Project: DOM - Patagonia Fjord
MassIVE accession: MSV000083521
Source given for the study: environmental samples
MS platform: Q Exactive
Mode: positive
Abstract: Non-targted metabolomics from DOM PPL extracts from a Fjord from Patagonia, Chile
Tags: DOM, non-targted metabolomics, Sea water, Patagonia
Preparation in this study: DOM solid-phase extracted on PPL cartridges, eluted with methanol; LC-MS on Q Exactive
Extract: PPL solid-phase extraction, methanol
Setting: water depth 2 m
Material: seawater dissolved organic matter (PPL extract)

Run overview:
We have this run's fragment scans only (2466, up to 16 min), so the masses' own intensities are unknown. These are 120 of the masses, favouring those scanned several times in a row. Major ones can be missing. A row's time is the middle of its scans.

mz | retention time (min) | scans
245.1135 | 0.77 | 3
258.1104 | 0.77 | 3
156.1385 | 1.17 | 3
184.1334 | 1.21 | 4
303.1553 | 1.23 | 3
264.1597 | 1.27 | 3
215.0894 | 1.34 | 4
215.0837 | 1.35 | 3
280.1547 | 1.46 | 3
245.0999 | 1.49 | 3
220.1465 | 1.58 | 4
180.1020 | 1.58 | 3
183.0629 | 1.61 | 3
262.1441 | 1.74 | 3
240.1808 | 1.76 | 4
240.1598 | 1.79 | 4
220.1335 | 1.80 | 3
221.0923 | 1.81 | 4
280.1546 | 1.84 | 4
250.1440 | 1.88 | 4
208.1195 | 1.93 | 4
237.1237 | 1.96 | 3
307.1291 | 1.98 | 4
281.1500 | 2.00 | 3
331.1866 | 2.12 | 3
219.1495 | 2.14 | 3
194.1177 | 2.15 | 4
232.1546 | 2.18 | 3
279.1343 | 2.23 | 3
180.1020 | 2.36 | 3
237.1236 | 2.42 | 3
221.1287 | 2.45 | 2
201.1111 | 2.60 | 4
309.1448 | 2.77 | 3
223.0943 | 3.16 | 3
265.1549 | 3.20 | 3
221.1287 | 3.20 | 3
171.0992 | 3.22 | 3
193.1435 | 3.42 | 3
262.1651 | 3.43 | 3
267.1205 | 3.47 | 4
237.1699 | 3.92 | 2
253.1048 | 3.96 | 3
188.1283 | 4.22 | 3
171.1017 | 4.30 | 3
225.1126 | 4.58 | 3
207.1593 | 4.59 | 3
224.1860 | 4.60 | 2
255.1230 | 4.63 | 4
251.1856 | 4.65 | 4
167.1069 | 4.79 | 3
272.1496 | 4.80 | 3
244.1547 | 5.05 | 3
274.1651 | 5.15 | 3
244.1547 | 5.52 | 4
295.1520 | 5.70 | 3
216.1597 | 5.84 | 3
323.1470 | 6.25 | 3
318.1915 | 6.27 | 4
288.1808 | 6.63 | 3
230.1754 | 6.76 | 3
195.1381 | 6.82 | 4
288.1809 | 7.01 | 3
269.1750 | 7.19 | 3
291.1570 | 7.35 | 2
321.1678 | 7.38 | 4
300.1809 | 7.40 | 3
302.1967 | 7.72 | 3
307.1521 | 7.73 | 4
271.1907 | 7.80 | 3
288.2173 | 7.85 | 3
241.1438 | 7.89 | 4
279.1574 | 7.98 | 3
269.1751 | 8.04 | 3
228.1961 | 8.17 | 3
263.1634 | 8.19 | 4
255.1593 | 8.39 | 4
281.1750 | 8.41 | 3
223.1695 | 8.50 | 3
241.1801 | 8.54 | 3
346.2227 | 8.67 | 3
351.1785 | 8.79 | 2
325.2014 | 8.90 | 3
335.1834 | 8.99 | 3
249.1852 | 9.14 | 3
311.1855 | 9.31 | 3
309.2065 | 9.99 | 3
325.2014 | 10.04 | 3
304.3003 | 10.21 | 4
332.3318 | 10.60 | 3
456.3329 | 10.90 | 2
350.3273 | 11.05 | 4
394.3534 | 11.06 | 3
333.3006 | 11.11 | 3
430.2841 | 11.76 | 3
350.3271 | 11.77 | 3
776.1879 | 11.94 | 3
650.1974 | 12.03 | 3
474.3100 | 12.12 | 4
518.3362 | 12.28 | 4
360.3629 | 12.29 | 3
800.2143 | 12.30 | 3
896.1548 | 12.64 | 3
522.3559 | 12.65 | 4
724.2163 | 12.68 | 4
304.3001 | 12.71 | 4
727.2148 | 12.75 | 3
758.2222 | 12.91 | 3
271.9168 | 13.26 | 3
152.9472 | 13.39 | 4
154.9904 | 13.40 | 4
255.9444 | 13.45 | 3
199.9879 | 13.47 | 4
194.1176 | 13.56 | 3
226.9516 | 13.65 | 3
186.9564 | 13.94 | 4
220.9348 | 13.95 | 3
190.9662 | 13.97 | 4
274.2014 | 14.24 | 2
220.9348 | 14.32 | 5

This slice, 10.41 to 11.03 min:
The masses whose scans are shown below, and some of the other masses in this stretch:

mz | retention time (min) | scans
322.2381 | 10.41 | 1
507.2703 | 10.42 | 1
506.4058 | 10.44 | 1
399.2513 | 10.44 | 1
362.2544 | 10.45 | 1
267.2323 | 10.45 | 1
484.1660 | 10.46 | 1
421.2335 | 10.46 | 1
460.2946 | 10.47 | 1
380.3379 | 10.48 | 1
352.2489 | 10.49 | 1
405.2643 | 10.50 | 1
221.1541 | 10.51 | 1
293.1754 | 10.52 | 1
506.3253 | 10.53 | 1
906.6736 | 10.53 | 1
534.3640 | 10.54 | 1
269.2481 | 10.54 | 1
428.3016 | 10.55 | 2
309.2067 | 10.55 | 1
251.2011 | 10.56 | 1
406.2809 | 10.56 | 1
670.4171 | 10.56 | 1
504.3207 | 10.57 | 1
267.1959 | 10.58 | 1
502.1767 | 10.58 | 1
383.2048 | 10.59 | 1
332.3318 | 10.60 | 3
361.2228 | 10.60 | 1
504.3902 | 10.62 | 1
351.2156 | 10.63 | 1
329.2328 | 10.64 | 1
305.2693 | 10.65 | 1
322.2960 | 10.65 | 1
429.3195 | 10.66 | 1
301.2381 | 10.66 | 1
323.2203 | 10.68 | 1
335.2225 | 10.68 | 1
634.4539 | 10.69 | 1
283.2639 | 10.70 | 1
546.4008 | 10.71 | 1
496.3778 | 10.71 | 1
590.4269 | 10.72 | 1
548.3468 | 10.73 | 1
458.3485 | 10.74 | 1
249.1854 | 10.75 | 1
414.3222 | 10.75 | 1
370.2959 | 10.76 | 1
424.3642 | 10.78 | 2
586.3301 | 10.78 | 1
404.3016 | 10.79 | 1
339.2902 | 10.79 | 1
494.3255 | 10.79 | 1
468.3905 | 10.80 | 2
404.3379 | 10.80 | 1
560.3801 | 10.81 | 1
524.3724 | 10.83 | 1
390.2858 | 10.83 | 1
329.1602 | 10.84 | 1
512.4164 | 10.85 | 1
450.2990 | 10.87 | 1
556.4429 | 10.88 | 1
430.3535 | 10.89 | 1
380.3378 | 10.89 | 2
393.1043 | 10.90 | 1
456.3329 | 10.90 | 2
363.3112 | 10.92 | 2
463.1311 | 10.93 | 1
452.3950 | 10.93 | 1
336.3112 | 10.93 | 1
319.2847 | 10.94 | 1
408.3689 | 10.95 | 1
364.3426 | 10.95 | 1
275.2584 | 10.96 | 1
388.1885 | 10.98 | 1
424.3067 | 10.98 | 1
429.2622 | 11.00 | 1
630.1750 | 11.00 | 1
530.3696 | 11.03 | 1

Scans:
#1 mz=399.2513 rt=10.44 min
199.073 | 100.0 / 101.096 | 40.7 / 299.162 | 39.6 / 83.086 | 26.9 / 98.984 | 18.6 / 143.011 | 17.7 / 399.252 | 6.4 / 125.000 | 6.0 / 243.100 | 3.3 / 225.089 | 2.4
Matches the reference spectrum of Tri(butoxyethyl)phosphate. Formula C18H39O7P, ion [M+H]+, structure CCCCOCCOP(=O)(OCCOCCCC)OCCOCCCC. (Organic acids and derivatives / Organic phosphoric acids and derivatives).
Peaks:
  m/z 83.086 C6H11+
  m/z 98.984 H4O4P+
  m/z 101.096 C6H13O+ from *CCOCCCC
  m/z 125.000 C2H6O4P+
  m/z 143.011 C2H8O5P+
  m/z 199.073 C6H16O5P+
  m/z 225.089 C8H18O5P+
  m/z 243.100 C8H20O6P+
  m/z 299.162 C12H28O6P+ from *OP(=O)(OCCOCCCC)OCCOCCCC
  m/z 399.252 C18H40O7P+ (precursor)

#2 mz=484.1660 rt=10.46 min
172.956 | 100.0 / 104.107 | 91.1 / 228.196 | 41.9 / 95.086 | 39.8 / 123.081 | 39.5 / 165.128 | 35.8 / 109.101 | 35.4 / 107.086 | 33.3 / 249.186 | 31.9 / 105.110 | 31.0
Tentative composition C24H32Cl2NO5+. This ion alone may not settle the call. Confidence 0.56.
Peaks:
  m/z 95.086 C7H11+
  m/z 104.107 C5H14NO+
  m/z 107.086 C8H11+
  m/z 109.101 C8H13+
  m/z 165.128 C11H17O+
  m/z 172.956 C7H3Cl2O+
  m/z 228.196 C13H26NO2+
  m/z 249.186 C16H25O2+

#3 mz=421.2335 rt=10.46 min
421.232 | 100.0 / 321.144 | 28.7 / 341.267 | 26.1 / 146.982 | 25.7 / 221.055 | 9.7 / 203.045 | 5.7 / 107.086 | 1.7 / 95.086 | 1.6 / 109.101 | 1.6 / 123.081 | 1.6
Appears at about the same time as scan 1, and the two masses fit one molecule, C18H39O7P, as [M+H]+ there and [M+Na]+ here. C18H39O7P, [M+Na]+: Tri(butoxyethyl)phosphate or an isomer (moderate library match). CCCCOCCOP(=O)(OCCOCCCC)OCCOCCCC. Class: Organic phosphoric acids and derivatives.
Peaks:
  m/z 146.982 C2H5NaO4P+
  m/z 203.045 C6H13NaO4P+
  m/z 221.055 C6H15NaO5P+
  m/z 321.144 C12H27NaO6P+
  m/z 421.232 C18H39NaO7P+ (precursor)

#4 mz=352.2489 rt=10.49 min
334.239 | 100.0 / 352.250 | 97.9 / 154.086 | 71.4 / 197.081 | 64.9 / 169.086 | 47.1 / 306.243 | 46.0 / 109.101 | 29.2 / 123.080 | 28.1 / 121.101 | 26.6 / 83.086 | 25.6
The ion is C20H34NO4+. Confidence 1.00.
Peaks:
  m/z 83.086 C6H11+
  m/z 109.101 C8H13+
  m/z 154.086 C8H12NO2+
  m/z 169.086 C9H13O3+
  m/z 197.081 C10H13O4+
  m/z 306.243 C19H32NO2+ loss of CH2O2
  m/z 334.239 C20H32NO3+ loss of H2O
  m/z 352.250 C20H34NO4+ (precursor)

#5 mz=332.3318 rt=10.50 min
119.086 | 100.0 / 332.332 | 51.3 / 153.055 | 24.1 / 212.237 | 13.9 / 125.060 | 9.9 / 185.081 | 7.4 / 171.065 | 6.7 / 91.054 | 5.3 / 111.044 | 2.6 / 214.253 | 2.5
Tentatively dodecyl-[(4-ethylphenyl)methyl]-dimethylazanium, CCCCCCCCCCCC[N+](C)(C)Cc1ccc(CC)cc1 or a related isomer (C23H42N, [M]+). Confidence 0.69. Likely class: Benzene and substituted derivatives.
Peaks:
  m/z 91.054 C7H7+
  m/z 119.086 C9H11+
  m/z 212.237 C14H30N+
  m/z 332.332 C23H42N+ (precursor)

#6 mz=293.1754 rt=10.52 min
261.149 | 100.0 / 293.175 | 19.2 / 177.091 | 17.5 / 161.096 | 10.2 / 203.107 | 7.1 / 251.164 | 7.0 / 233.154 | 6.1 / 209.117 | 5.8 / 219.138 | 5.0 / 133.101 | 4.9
Likely formula C17H24O4 ([M+H]+, ion C17H25O4+). Confidence 0.85.
Peaks:
  m/z 133.101 C10H13+
  m/z 161.096 C11H13O+
  m/z 177.091 C11H13O2+
  m/z 203.107 C13H15O2+ loss of C4H10O2
  m/z 209.117 C12H17O3+ loss of C5H8O
  m/z 219.138 C14H19O2+ loss of C3H6O2
  m/z 233.154 C15H21O2+ loss of C2H4O2
  m/z 251.164 C15H23O3+ loss of C2H2O
  m/z 261.149 C16H21O3+ loss of CH4O
  m/z 293.175 C17H25O4+ (precursor)

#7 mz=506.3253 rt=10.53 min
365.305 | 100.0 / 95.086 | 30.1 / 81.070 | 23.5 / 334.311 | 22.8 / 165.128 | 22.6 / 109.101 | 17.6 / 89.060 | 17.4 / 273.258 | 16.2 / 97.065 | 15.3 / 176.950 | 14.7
Level 3: LPE 20:2 | C25H48NO7P | [M+H]+. The chain is known only by its carbons and double bonds.
Peaks:
  m/z 81.070 C6H9+
  m/z 95.086 C7H11+
  m/z 97.065 C6H9O+
  m/z 109.101 C8H13+
  m/z 165.128 C11H17O+
  m/z 273.258 C20H33+
  m/z 334.311 C22H40NO+
  m/z 365.305 C23H41O3+

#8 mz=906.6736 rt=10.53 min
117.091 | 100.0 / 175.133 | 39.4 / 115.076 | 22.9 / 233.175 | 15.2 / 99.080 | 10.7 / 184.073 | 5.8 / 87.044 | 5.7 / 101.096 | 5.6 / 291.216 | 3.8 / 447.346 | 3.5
[M+NH4]+ of C45H92O16, probably CC(O)COC(C)COC(C)COC(C)COC(C)COC(C)COC(C)COC(C)COC(C)COC(C)COC(C)COC(C)COC(C)COC(C)COC(C)CO. Confidence 0.76. Likely class: Organooxygen compounds.
Peaks:
  m/z 87.044 C4H7O2+
  m/z 99.080 C6H11O+
  m/z 101.096 C6H13O+
  m/z 115.076 C6H11O2+
  m/z 117.091 C6H13O2+
  m/z 175.133 C9H19O3+
  m/z 233.175 C12H25O4+
Chance of each structure for C45H92O16 [M+NH4]+:
  CC(O)COC(C)COC(C)COC(C)COC(C)COC(C)COC(C)COC(C)COC(C)COC(C)COC(C)COC(C)COC(C)COC(C)COC(C)CO (76%)
  none of these (24%)

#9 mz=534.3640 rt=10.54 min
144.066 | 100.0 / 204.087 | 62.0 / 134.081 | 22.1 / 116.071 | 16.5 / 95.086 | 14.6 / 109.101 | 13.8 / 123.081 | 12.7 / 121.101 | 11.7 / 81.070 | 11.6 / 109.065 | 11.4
Tentative composition C27H52NO9+. Confidence 0.60.
Peaks:
  m/z 81.070 C6H9+
  m/z 95.086 C7H11+
  m/z 109.065 C7H9O+
  m/z 109.101 C8H13+
  m/z 116.071 C5H10NO2+
  m/z 134.081 C5H12NO3+
  m/z 144.066 C6H10NO3+
  m/z 204.087 C8H14NO5+

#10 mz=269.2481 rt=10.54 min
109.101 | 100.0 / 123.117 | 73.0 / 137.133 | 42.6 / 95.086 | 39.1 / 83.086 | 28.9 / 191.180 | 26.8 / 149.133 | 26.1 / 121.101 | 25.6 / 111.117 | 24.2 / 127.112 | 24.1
Likely formula C17H32O2 ([M+H]+, ion C17H33O2+). Confidence 0.83.
Peaks:
  m/z 83.086 C6H11+
  m/z 95.086 C7H11+
  m/z 109.101 C8H13+
  m/z 111.117 C8H15+
  m/z 123.117 C9H15+
  m/z 127.112 C8H15O+
  m/z 137.133 C10H17+
  m/z 191.180 C14H23+

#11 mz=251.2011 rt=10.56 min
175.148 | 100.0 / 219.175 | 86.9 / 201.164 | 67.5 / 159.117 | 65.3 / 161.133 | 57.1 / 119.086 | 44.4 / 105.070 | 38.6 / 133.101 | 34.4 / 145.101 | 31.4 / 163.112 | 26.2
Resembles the [M+H-H2O]+ spectrum of 5-hydroxyculmorin (CC1(C)C(O)CCC2(C)C3C(O)CC2(C)C(O)C31, m/z 237.1849); the precursor differs by +CH2. Ion formula C16H27O2+. Likely change: one more CH2 (methylated form or homolog). Treat the relationship as a lead only.
Peaks:
  m/z 105.070 C8H9+
  m/z 119.086 C9H11+
  m/z 133.101 C10H13+
  m/z 161.133 C12H17+ loss of C4H10O2
  m/z 163.112 C11H15O+ loss of C5H12O
  m/z 175.148 C13H19+ loss of C3H8O2
  m/z 201.164 C15H21+
  m/z 219.175 C15H23O+ loss of CH4O

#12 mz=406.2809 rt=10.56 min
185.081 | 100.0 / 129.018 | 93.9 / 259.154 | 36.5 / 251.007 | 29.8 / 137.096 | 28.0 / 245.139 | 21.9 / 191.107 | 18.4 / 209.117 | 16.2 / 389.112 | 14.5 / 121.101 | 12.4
Likely formula C20H36O7 ([M+NH4]+, ion C20H40NO7+). Confidence 0.96.
Peaks:
  m/z 129.018 C5H5O4+
  m/z 137.096 C9H13O+
  m/z 185.081 C9H13O4+
  m/z 191.107 C12H15O2+
  m/z 209.117 C12H17O3+
  m/z 245.139 C12H21O5+
  m/z 259.154 C13H23O5+

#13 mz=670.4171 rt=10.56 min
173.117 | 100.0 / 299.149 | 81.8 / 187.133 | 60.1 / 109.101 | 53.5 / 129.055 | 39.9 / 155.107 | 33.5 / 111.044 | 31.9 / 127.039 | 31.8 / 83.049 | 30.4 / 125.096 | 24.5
Likely formula C35H56O11 ([M+NH4]+, ion C35H60NO11+). Confidence 0.86.
Peaks:
  m/z 83.049 C5H7O+
  m/z 109.101 C8H13+
  m/z 111.044 C6H7O2+
  m/z 125.096 C8H13O+
  m/z 127.039 C6H7O3+
  m/z 129.055 C6H9O3+
  m/z 155.107 C9H15O2+
  m/z 173.117 C9H17O3+
  m/z 187.133 C10H19O3+
  m/z 299.149 C15H23O6+

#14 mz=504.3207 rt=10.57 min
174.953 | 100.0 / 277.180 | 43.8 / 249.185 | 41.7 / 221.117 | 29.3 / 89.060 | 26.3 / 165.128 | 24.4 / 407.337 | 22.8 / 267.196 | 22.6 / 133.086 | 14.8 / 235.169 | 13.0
The ion is C22H50NO9S+. Confidence 0.96. Likely class: Organic sulfuric acids and derivatives. A better scan would help confirm this.
Peaks:
  m/z 89.060 C4H9O2+
  m/z 133.086 C6H13O3+
  m/z 165.128 C11H17O+
  m/z 221.117 C13H17O3+
  m/z 235.169 C15H23O2+
  m/z 249.185 C16H25O2+
  m/z 267.196 C16H27O3+
  m/z 277.180 C17H25O3+
  m/z 407.337 C22H47O6+ loss of H3NO3S

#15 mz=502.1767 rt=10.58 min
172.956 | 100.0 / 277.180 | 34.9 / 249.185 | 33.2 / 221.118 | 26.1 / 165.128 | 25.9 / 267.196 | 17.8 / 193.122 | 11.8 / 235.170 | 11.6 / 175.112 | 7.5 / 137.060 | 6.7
Likely formula C24H30Cl2O6 ([M+NH4]+, ion C24H34Cl2NO6+). Confidence 0.94. Likely class: Prenol lipids.
Peaks:
  m/z 137.060 C8H9O2+
  m/z 165.128 C11H17O+
  m/z 172.956 C7H3Cl2O+
  m/z 175.112 C12H15O+
  m/z 193.122 C12H17O2+
  m/z 221.118 C13H17O3+
  m/z 235.170 C15H23O2+
  m/z 249.185 C16H25O2+
  m/z 267.196 C16H27O3+
  m/z 277.180 C17H25O3+

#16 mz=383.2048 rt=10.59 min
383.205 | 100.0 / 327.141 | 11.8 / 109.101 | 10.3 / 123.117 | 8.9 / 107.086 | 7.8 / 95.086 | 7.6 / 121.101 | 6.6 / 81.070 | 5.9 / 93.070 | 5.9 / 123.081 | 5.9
Tentatively Tributyl citrate, CCCCOC(=O)CC(O)(CC(=O)OCCCC)C(=O)OCCCC or a related isomer (C18H32O7, [M+Na]+). This ion alone may not settle the call. Confidence 0.62.
Peaks:
  m/z 81.070 C6H9+
  m/z 93.070 C7H9+
  m/z 95.086 C7H11+
  m/z 107.086 C8H11+
  m/z 109.101 C8H13+
  m/z 123.117 C9H15+
  m/z 327.141 C14H24NaO7+ loss of C4H8
  m/z 383.205 C18H32NaO7+ (precursor)

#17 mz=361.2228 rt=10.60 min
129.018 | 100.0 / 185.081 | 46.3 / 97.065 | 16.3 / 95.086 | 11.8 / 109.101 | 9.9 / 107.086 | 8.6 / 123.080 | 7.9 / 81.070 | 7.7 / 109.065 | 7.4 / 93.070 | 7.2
Elutes with scan 16, and together they fit one molecule, C18H32O7, as [M+Na]+ there and [M+H]+ here. Tentatively Tributyl citrate, CCCCOC(=O)CC(O)(CC(=O)OCCCC)C(=O)OCCCC or a related isomer (C18H32O7, [M+H]+). Confidence 0.66.
Peaks:
  m/z 81.070 C6H9+
  m/z 93.070 C7H9+
  m/z 95.086 C7H11+
  m/z 97.065 C6H9O+
  m/z 107.086 C8H11+
  m/z 109.065 C7H9O+
  m/z 109.101 C8H13+
  m/z 129.018 C5H5O4+
  m/z 185.081 C9H13O4+

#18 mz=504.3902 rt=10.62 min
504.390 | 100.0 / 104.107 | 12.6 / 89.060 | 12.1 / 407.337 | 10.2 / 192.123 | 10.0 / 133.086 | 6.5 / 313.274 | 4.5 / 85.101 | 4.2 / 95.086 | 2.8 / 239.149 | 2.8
Tentative composition C27H54NO7+. This spectrum alone may not be enough to confirm it. Confidence 0.80.
Peaks:
  m/z 85.101 C6H13+
  m/z 95.086 C7H11+
  m/z 192.123 C8H18NO4+
  m/z 239.149 C10H23O6+
  m/z 313.274 C19H37O3+
  m/z 407.337 C22H47O6+ loss of C5H7NO
  m/z 504.390 C27H54NO7+ (precursor)

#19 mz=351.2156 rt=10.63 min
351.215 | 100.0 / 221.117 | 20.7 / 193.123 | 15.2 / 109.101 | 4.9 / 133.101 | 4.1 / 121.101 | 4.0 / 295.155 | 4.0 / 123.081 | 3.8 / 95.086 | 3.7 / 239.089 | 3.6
Tentative composition C20H31O5+. A better scan would help confirm this. Confidence 0.77.
Peaks:
  m/z 95.086 C7H11+
  m/z 109.101 C8H13+
  m/z 133.101 C10H13+
  m/z 193.123 C12H17O2+
  m/z 221.117 C13H17O3+
  m/z 295.155 C16H23O5+ loss of C4H8
  m/z 351.215 C20H31O5+ (precursor)

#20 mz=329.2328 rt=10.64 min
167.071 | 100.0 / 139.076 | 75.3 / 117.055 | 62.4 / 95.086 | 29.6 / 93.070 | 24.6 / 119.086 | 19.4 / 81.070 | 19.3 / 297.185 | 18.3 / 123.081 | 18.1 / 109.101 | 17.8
Tentative composition C18H33O5+. Confidence 0.65.
Peaks:
  m/z 81.070 C6H9+
  m/z 93.070 C7H9+
  m/z 95.086 C7H11+
  m/z 109.101 C8H13+
  m/z 117.055 C5H9O3+
  m/z 119.086 C9H11+
  m/z 139.076 C8H11O2+
  m/z 167.071 C9H11O3+

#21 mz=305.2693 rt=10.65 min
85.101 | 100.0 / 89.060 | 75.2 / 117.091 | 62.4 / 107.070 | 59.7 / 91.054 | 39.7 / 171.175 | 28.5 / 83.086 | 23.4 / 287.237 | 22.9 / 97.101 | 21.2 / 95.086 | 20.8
Likely formula C17H36O4 ([M+H]+, ion C17H37O4+). Confidence 0.95. Likely class: Organooxygen compounds.
Peaks:
  m/z 83.086 C6H11+
  m/z 85.101 C6H13+
  m/z 91.054 C7H7+
  m/z 95.086 C7H11+
  m/z 97.101 C7H13+
  m/z 107.070 C4H11O3+
  m/z 117.091 C6H13O2+
  m/z 171.175 C11H23O+

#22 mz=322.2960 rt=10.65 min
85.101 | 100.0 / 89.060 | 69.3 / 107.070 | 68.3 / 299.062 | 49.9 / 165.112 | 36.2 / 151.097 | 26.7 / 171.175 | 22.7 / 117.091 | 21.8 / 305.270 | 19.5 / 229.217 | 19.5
Comes out with scan 21, and the two masses fit one molecule, C17H36O4, as [M+H]+ there and [M+NH4]+ here. So this ion is probably C17H40NO4+.
Peaks:
  m/z 85.101 C6H13+
  m/z 107.070 C4H11O3+
  m/z 117.091 C6H13O2+
  m/z 151.097 C6H15O4+
  m/z 165.112 C7H17O4+
  m/z 171.175 C11H23O+
  m/z 229.217 C14H29O2+

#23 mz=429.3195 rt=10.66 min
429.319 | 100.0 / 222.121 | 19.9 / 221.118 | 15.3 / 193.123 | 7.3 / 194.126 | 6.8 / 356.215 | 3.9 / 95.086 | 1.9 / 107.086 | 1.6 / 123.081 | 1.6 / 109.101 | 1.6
Tentative composition C22H46NaO6+. This ion alone may not settle the call.

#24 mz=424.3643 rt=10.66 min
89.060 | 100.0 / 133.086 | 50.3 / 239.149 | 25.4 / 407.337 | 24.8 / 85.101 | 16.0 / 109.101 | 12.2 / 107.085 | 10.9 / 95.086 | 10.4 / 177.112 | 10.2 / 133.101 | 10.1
Tentatively Laureth-5, CCCCCCCCCCCCOCCOCCOCCOCCOCCO or a related isomer (C22H46O6, [M+NH4]+). A better scan would help confirm this. Confidence 0.50.
Peaks:
  m/z 85.101 C6H13+
  m/z 95.086 C7H11+
  m/z 107.085 C8H11+
  m/z 109.101 C8H13+
  m/z 133.101 C10H13+
  m/z 239.149 C10H23O6+
  m/z 407.337 C22H47O6+ loss of NH3

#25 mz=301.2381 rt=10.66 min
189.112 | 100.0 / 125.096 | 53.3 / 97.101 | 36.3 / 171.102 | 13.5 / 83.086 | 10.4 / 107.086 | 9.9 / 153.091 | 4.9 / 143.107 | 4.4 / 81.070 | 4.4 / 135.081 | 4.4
Likely formula C17H32O4 ([M+H]+, ion C17H33O4+). Confidence 0.98. Likely class: Fatty Acyls.
Peaks:
  m/z 81.070 C6H9+
  m/z 83.086 C6H11+
  m/z 97.101 C7H13+
  m/z 107.086 C8H11+
  m/z 125.096 C8H13O+
  m/z 135.081 C9H11O+
  m/z 143.107 C8H15O2+
  m/z 153.091 C9H13O2+
  m/z 171.102 C9H15O3+
  m/z 189.112 C9H17O4+
Chance of each structure for C17H32O4 [M+H]+:
  Dibutyl nonanedioate, CCCCOC(=O)CCCCCCCC(=O)OCCCC (9%)
  bis(2-methylpropyl) nonanedioate, CC(C)COC(=O)CCCCCCCC(=O)OCC(C)C (4%)
  none of these (87%)

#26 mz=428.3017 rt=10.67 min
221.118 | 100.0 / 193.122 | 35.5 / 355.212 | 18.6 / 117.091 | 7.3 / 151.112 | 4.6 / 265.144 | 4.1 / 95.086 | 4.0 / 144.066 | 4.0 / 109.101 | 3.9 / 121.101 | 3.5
Formula candidates: C23H42NO6+, score 0.63. Assuming C23H42NO6+: fragments: 355.212 C19H31O6+, 221.118 C13H17O3+, 193.122 C12H17O2+, 151.112 C10H15O+, 117.091 C6H13O2+, 95.086 C7H11+.

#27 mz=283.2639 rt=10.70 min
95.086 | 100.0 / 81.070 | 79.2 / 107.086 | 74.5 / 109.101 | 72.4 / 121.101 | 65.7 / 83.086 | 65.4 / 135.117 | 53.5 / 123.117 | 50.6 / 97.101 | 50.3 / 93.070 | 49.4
Likely formula C18H34O2 ([M+H]+, ion C18H35O2+). Confidence 0.82. Likely class: Fatty Acyls.
Peaks:
  m/z 81.070 C6H9+
  m/z 83.086 C6H11+
  m/z 93.070 C7H9+
  m/z 95.086 C7H11+
  m/z 97.101 C7H13+
  m/z 107.086 C8H11+
  m/z 109.101 C8H13+
  m/z 123.117 C9H15+
  m/z 135.117 C10H15+

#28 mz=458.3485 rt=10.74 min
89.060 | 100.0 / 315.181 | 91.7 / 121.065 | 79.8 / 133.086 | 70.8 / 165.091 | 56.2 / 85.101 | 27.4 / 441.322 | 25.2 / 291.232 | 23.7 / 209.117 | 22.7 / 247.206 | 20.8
The ion is C25H48NO6+. Confidence 1.00. Likely class: Benzene and substituted derivatives.
Peaks:
  m/z 85.101 C6H13+
  m/z 121.065 C8H9O+
  m/z 165.091 C10H13O2+
  m/z 209.117 C12H17O3+
  m/z 247.206 C17H27O+
  m/z 315.181 C16H27O6+
  m/z 441.322 C25H45O6+ loss of NH3

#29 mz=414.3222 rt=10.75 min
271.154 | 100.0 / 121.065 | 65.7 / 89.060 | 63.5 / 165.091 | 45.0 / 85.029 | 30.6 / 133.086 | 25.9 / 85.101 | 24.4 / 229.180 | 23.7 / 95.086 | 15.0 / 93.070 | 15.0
The ion is C23H44NO5+. Confidence 1.00.
Peaks:
  m/z 85.029 C4H5O2+
  m/z 85.101 C6H13+
  m/z 93.070 C7H9+
  m/z 95.086 C7H11+
  m/z 121.065 C8H9O+
  m/z 165.091 C10H13O2+
  m/z 229.180 C13H25O3+
  m/z 271.154 C14H23O5+

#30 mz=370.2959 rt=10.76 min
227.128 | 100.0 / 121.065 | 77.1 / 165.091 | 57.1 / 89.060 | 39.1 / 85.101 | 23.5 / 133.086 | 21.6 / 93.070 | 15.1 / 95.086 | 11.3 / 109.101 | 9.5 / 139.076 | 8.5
Likely formula C21H36O4 ([M+NH4]+, ion C21H40NO4+). Confidence 0.95. Likely class: Phenol ethers.
Peaks:
  m/z 85.101 C6H13+
  m/z 93.070 C7H9+
  m/z 95.086 C7H11+
  m/z 109.101 C8H13+
  m/z 121.065 C8H9O+
  m/z 139.076 C8H11O2+
  m/z 165.091 C10H13O2+
  m/z 227.128 C12H19O4+
Chance of each structure for C21H36O4 [M+NH4]+:
  CCCCCCC(C)(C)c1ccc(OCCOCCOCCO)cc1 (29%)
  none of these (71%)

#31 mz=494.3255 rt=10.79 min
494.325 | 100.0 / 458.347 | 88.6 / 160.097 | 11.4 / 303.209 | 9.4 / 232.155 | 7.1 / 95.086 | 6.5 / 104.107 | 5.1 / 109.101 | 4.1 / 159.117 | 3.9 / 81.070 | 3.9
Losses from the precursor: HCl to 458.347. Low-mass fragments fit 160.097 C7H14NO3+, 104.107 C5H14NO+, 95.086 C7H11+.

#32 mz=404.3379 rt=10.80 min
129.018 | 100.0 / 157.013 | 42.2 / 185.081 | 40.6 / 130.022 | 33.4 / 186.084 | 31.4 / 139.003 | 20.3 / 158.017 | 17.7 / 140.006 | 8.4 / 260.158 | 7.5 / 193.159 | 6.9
Tentative composition C22H46NO5+. This ion alone may not settle the call.

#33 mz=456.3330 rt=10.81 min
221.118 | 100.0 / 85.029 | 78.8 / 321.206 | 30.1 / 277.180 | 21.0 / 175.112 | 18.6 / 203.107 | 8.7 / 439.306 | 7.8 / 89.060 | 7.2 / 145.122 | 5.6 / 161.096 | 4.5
Tentative composition C25H46NO6+. Confidence 0.88.
Peaks:
  m/z 85.029 C4H5O2+
  m/z 145.122 C8H17O2+
  m/z 161.096 C11H13O+
  m/z 175.112 C12H15O+
  m/z 203.107 C13H15O2+
  m/z 221.118 C13H17O3+
  m/z 439.306 C25H43O6+ loss of NH3

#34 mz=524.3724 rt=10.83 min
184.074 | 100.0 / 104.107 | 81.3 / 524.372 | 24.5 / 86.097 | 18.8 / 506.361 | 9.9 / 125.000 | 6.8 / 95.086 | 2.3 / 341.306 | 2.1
LPC 18:0, C26H54NO7P, [M+H]+; lysophosphatidylcholine by its class-specific fragments. The spectrum gives chain length, not branching or attachment site.
Peaks:
  m/z 86.097 C5H12N+
  m/z 104.107 C5H14NO+
  m/z 125.000 C2H6O4P+
  m/z 184.074 C5H15NO4P+
  m/z 506.361 C26H53NO6P+ loss of H2O
  m/z 524.372 C26H55NO7P+ (precursor)

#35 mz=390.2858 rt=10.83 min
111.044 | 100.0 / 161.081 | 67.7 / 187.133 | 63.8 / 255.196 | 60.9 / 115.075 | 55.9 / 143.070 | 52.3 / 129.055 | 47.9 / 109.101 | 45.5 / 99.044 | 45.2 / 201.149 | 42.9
The ion is C20H40NO6+. Confidence 0.98.
Peaks:
  m/z 99.044 C5H7O2+
  m/z 109.101 C8H13+
  m/z 111.044 C6H7O2+
  m/z 115.075 C6H11O2+
  m/z 129.055 C6H9O3+
  m/z 143.070 C7H11O3+
  m/z 161.081 C7H13O4+
  m/z 187.133 C10H19O3+
  m/z 201.149 C11H21O3+
  m/z 255.196 C15H27O3+

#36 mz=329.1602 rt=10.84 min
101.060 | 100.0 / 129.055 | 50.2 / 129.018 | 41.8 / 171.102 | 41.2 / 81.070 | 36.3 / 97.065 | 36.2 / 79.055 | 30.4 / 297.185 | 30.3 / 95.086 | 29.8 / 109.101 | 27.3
The ion is C16H25O7+. Confidence 0.97.
Peaks:
  m/z 79.055 C6H7+
  m/z 81.070 C6H9+
  m/z 95.086 C7H11+
  m/z 97.065 C6H9O+
  m/z 101.060 C5H9O2+
  m/z 109.101 C8H13+
  m/z 129.018 C5H5O4+
  m/z 129.055 C6H9O3+
  m/z 171.102 C9H15O3+

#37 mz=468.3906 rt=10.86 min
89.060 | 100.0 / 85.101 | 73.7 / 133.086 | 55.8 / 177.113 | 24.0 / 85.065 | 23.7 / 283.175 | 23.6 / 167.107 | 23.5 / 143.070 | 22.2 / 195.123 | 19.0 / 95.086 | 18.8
Likely formula C24H50O7 ([M+NH4]+, ion C24H54NO7+). Confidence 0.92. Likely class: Organooxygen compounds. A better scan would help confirm this.
Peaks:
  m/z 85.065 C5H9O+
  m/z 85.101 C6H13+
  m/z 95.086 C7H11+
  m/z 143.070 C7H11O3+
  m/z 167.107 C10H15O2+
  m/z 195.123 C8H19O5+
  m/z 283.175 C12H27O7+
Chance of each structure for C24H50O7 [M+NH4]+:
  CCCCCCCCCCOCC(C)OCC(C)OCCOCCOCCOCCO (in silico) (13%)
  none of these (87%)

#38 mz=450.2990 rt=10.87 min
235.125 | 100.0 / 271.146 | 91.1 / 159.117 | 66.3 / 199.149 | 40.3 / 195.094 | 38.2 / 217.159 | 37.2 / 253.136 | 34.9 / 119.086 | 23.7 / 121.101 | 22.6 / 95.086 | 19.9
Formula candidates: C22H45NO6P+, score 0.08. Low-mass fragments fit 159.117 C12H15+, 119.086 C9H11+, 95.086 C7H11+.

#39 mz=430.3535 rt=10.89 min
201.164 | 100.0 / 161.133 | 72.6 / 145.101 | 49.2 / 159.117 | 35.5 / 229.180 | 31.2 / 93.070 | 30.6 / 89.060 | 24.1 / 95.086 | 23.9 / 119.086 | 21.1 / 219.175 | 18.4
Level 4: C24H44O5 | [M+NH4]+.
Peaks:
  m/z 93.070 C7H9+
  m/z 95.086 C7H11+
  m/z 119.086 C9H11+
  m/z 145.101 C11H13+
  m/z 159.117 C12H15+
  m/z 161.133 C12H17+
  m/z 201.164 C15H21+
  m/z 219.175 C15H23O+
  m/z 229.180 C13H25O3+

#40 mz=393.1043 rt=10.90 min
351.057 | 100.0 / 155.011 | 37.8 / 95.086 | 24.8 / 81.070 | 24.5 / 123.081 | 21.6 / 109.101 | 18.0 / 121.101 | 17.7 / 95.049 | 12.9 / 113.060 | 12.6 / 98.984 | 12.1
Losses from the precursor: C3H6 to 351.057. Low-mass fragments fit 113.060 C6H9O2+, 109.101 C8H13+, 95.086 C7H11+, 95.049 C6H7O+, 81.070 C6H9+.

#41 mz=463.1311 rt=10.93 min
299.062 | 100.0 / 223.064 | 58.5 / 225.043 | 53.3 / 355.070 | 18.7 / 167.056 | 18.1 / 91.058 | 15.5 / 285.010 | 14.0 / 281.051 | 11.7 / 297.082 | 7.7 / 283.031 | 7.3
C23H25F3N2O5S, [M+H-2H2O]+, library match (level 2). SMILES CC1CN(c2ccc(OC(F)(F)F)cc2)CC(C)N1S(=O)(=O)c1cccc2c1CC(C(=O)O)C2 No standard was run, so an isomer is possible.
Peaks:
  m/z 91.058 C4H11S+
  m/z 297.082 C20H10FN2+
  m/z 299.062 C16H9F2N2O2+
  m/z 355.070 C19H13F2N2OS+

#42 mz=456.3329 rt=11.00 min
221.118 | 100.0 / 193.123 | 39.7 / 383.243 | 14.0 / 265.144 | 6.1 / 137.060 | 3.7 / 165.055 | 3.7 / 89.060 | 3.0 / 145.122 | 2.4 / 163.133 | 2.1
Tentative composition C25H46NO6+. Confidence 0.51.
Peaks:
  m/z 193.123 C12H17O2+
  m/z 221.118 C13H17O3+
  m/z 383.243 C21H35O6+ loss of C4H11N

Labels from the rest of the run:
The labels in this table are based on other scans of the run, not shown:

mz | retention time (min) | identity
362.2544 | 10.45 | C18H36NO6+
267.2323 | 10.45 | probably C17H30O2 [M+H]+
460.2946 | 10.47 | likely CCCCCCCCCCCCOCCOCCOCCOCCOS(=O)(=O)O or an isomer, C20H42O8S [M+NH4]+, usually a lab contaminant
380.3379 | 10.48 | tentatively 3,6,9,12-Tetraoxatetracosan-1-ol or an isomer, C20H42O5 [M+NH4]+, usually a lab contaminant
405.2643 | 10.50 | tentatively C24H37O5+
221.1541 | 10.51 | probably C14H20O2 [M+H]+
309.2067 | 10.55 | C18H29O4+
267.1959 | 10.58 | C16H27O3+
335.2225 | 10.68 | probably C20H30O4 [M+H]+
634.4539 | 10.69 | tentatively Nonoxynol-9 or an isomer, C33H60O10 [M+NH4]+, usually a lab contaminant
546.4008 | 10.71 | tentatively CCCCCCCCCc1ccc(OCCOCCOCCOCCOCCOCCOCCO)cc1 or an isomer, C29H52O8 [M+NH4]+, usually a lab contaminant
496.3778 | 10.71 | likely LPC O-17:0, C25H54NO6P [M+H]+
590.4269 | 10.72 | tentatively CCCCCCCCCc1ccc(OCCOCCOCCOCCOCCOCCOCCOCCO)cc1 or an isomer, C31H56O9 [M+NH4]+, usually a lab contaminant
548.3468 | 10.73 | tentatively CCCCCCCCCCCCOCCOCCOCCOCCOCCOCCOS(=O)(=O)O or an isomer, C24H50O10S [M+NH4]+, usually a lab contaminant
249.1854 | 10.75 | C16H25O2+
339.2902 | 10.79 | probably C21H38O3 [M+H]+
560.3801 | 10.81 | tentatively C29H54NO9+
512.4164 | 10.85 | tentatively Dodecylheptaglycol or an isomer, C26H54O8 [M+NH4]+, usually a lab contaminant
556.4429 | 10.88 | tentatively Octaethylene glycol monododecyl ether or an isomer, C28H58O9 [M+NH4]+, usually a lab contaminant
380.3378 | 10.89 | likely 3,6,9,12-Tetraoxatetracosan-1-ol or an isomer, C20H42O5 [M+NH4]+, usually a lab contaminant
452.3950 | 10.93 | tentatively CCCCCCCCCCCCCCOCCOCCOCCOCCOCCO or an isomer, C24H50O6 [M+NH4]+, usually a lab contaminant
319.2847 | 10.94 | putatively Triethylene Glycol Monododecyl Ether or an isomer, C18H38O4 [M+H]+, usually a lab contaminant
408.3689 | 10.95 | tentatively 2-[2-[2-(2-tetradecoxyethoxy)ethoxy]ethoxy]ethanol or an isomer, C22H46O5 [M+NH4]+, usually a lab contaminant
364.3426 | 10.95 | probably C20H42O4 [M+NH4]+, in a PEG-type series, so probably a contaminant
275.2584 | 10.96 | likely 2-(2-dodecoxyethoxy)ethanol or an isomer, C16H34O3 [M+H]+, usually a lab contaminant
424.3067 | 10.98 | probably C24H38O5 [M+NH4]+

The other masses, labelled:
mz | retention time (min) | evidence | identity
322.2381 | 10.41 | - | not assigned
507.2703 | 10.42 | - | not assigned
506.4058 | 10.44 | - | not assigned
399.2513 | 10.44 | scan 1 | putatively Tri(butoxyethyl)phosphate, C18H39O7P [M+H]+, usually a lab contaminant
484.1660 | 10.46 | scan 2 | tentatively C24H32Cl2NO5+
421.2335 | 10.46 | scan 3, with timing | probably [M+Na]+ of the molecule that gives 399.2513 (putatively Tri(butoxyethyl)phosphate), usually a lab contaminant
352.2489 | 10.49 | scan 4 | C20H34NO4+
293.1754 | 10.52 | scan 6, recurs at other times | probably C17H24O4 [M+H]+ (perhaps background, or a peak's tail)
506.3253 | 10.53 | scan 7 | LPE 20:2, C25H48NO7P [M+H]+
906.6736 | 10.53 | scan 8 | likely CC(O)COC(C)COC(C)COC(C)COC(C)COC(C)COC(C)COC(C)COC(C)COC(C)COC(C)COC(C)COC(C)COC(C)COC(C)CO, C45H92O16 [M+NH4]+, usually a lab contaminant
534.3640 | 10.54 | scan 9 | tentatively C27H52NO9+
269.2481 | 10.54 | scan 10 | probably C17H32O2 [M+H]+
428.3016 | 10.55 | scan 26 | not assigned
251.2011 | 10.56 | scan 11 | C16H27O2+
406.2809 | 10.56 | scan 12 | probably C20H36O7 [M+NH4]+
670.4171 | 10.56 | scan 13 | probably C35H56O11 [M+NH4]+
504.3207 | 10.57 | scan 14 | probably C22H50NO9S+
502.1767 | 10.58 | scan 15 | probably C24H30Cl2O6 [M+NH4]+
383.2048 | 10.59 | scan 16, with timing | probably [M+Na]+ of the molecule that gives 361.2228 (tentatively Tributyl citrate or an isomer), usually a lab contaminant
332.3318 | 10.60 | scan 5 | tentatively dodecyl-[(4-ethylphenyl)methyl]-dimethylazanium or an isomer, C23H42N [M]+, usually a lab contaminant
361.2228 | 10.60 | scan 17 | tentatively Tributyl citrate or an isomer, C18H32O7 [M+H]+, usually a lab contaminant
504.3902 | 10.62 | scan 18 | tentatively C27H54NO7+
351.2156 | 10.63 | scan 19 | tentatively C20H31O5+
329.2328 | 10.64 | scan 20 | tentatively C18H33O5+
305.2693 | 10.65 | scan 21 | probably C17H36O4 [M+H]+
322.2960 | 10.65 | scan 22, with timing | probably [M+NH4]+ of the molecule that gives 305.2693 (C17H36O4)
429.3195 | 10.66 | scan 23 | tentatively C22H46NaO6+
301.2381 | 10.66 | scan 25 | probably C17H32O4 [M+H]+
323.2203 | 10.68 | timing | probably [M+Na]+ of the molecule that gives 301.2381 (C17H32O4)
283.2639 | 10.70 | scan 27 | probably C18H34O2 [M+H]+
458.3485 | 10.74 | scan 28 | C25H48NO6+
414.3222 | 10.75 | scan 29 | C23H44NO5+
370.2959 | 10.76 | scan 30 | probably C21H36O4 [M+NH4]+
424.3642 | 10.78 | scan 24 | tentatively Laureth-5 or an isomer, C22H46O6 [M+NH4]+, usually a lab contaminant
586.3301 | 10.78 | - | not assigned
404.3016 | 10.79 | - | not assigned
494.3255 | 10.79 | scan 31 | not assigned
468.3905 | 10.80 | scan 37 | probably C24H50O7 [M+NH4]+, in a PEG-type series, so probably a contaminant
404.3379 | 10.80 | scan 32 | tentatively C22H46NO5+
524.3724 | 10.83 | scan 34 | LPC 18:0, C26H54NO7P [M+H]+
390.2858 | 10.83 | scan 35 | C20H40NO6+
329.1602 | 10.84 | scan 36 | C16H25O7+
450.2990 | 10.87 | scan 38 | not assigned
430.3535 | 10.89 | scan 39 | probably C24H44O5 [M+NH4]+
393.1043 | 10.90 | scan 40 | not assigned
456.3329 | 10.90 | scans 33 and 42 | tentatively C25H46NO6+
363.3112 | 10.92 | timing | probably [M+H]+ of the molecule that gives 380.3378 (likely 3,6,9,12-Tetraoxatetracosan-1-ol or an isomer), usually a lab contaminant
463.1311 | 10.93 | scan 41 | putatively CC1CN(c2ccc(OC(F)(F)F)cc2)CC(C)N1S(=O)(=O)c1cccc2c1CC(C(=O)O)C2, C23H25F3N2O5S [M+H-2H2O]+
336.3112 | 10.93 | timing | probably [M+NH4]+ of the molecule that gives 319.2847 (putatively Triethylene Glycol Monododecyl Ether or an isomer), usually a lab contaminant
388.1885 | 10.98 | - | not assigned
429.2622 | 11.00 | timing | probably [M+Na]+ of the molecule that gives 424.3067 (C24H38O5)
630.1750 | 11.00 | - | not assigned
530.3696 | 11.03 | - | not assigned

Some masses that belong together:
- At 10.44 min, 2 masses probably come from one molecule, putatively Tri(butoxyethyl)phosphate (C18H39O7P), usually a lab contaminant: 399.2513 [M+H]+ and 421.2335 [M+Na]+.
- At 10.60 min, 2 masses probably come from one molecule, tentatively Tributyl citrate or an isomer (C18H32O7), usually a lab contaminant: 361.2228 [M+H]+ and 383.2048 [M+Na]+.
- At 10.65 min, 2 masses probably come from one molecule, C17H36O4: 305.2693 [M+H]+ and 322.2960 [M+NH4]+.
- At 10.66 min, 2 masses probably come from one molecule, C17H32O4: 301.2381 [M+H]+ and 323.2203 [M+Na]+.
- At 10.89 min, 2 masses probably come from one molecule, likely 3,6,9,12-Tetraoxatetracosan-1-ol or an isomer (C20H42O5), usually a lab contaminant: 380.3378 [M+NH4]+ and 363.3112 [M+H]+.
- At 10.94 min, 2 masses probably come from one molecule, putatively Triethylene Glycol Monododecyl Ether or an isomer (C18H38O4), usually a lab contaminant: 319.2847 [M+H]+ and 336.3112 [M+NH4]+.
- At 10.98 min, 2 masses probably come from one molecule, C24H38O5: 424.3067 [M+NH4]+ and 429.2622 [M+Na]+.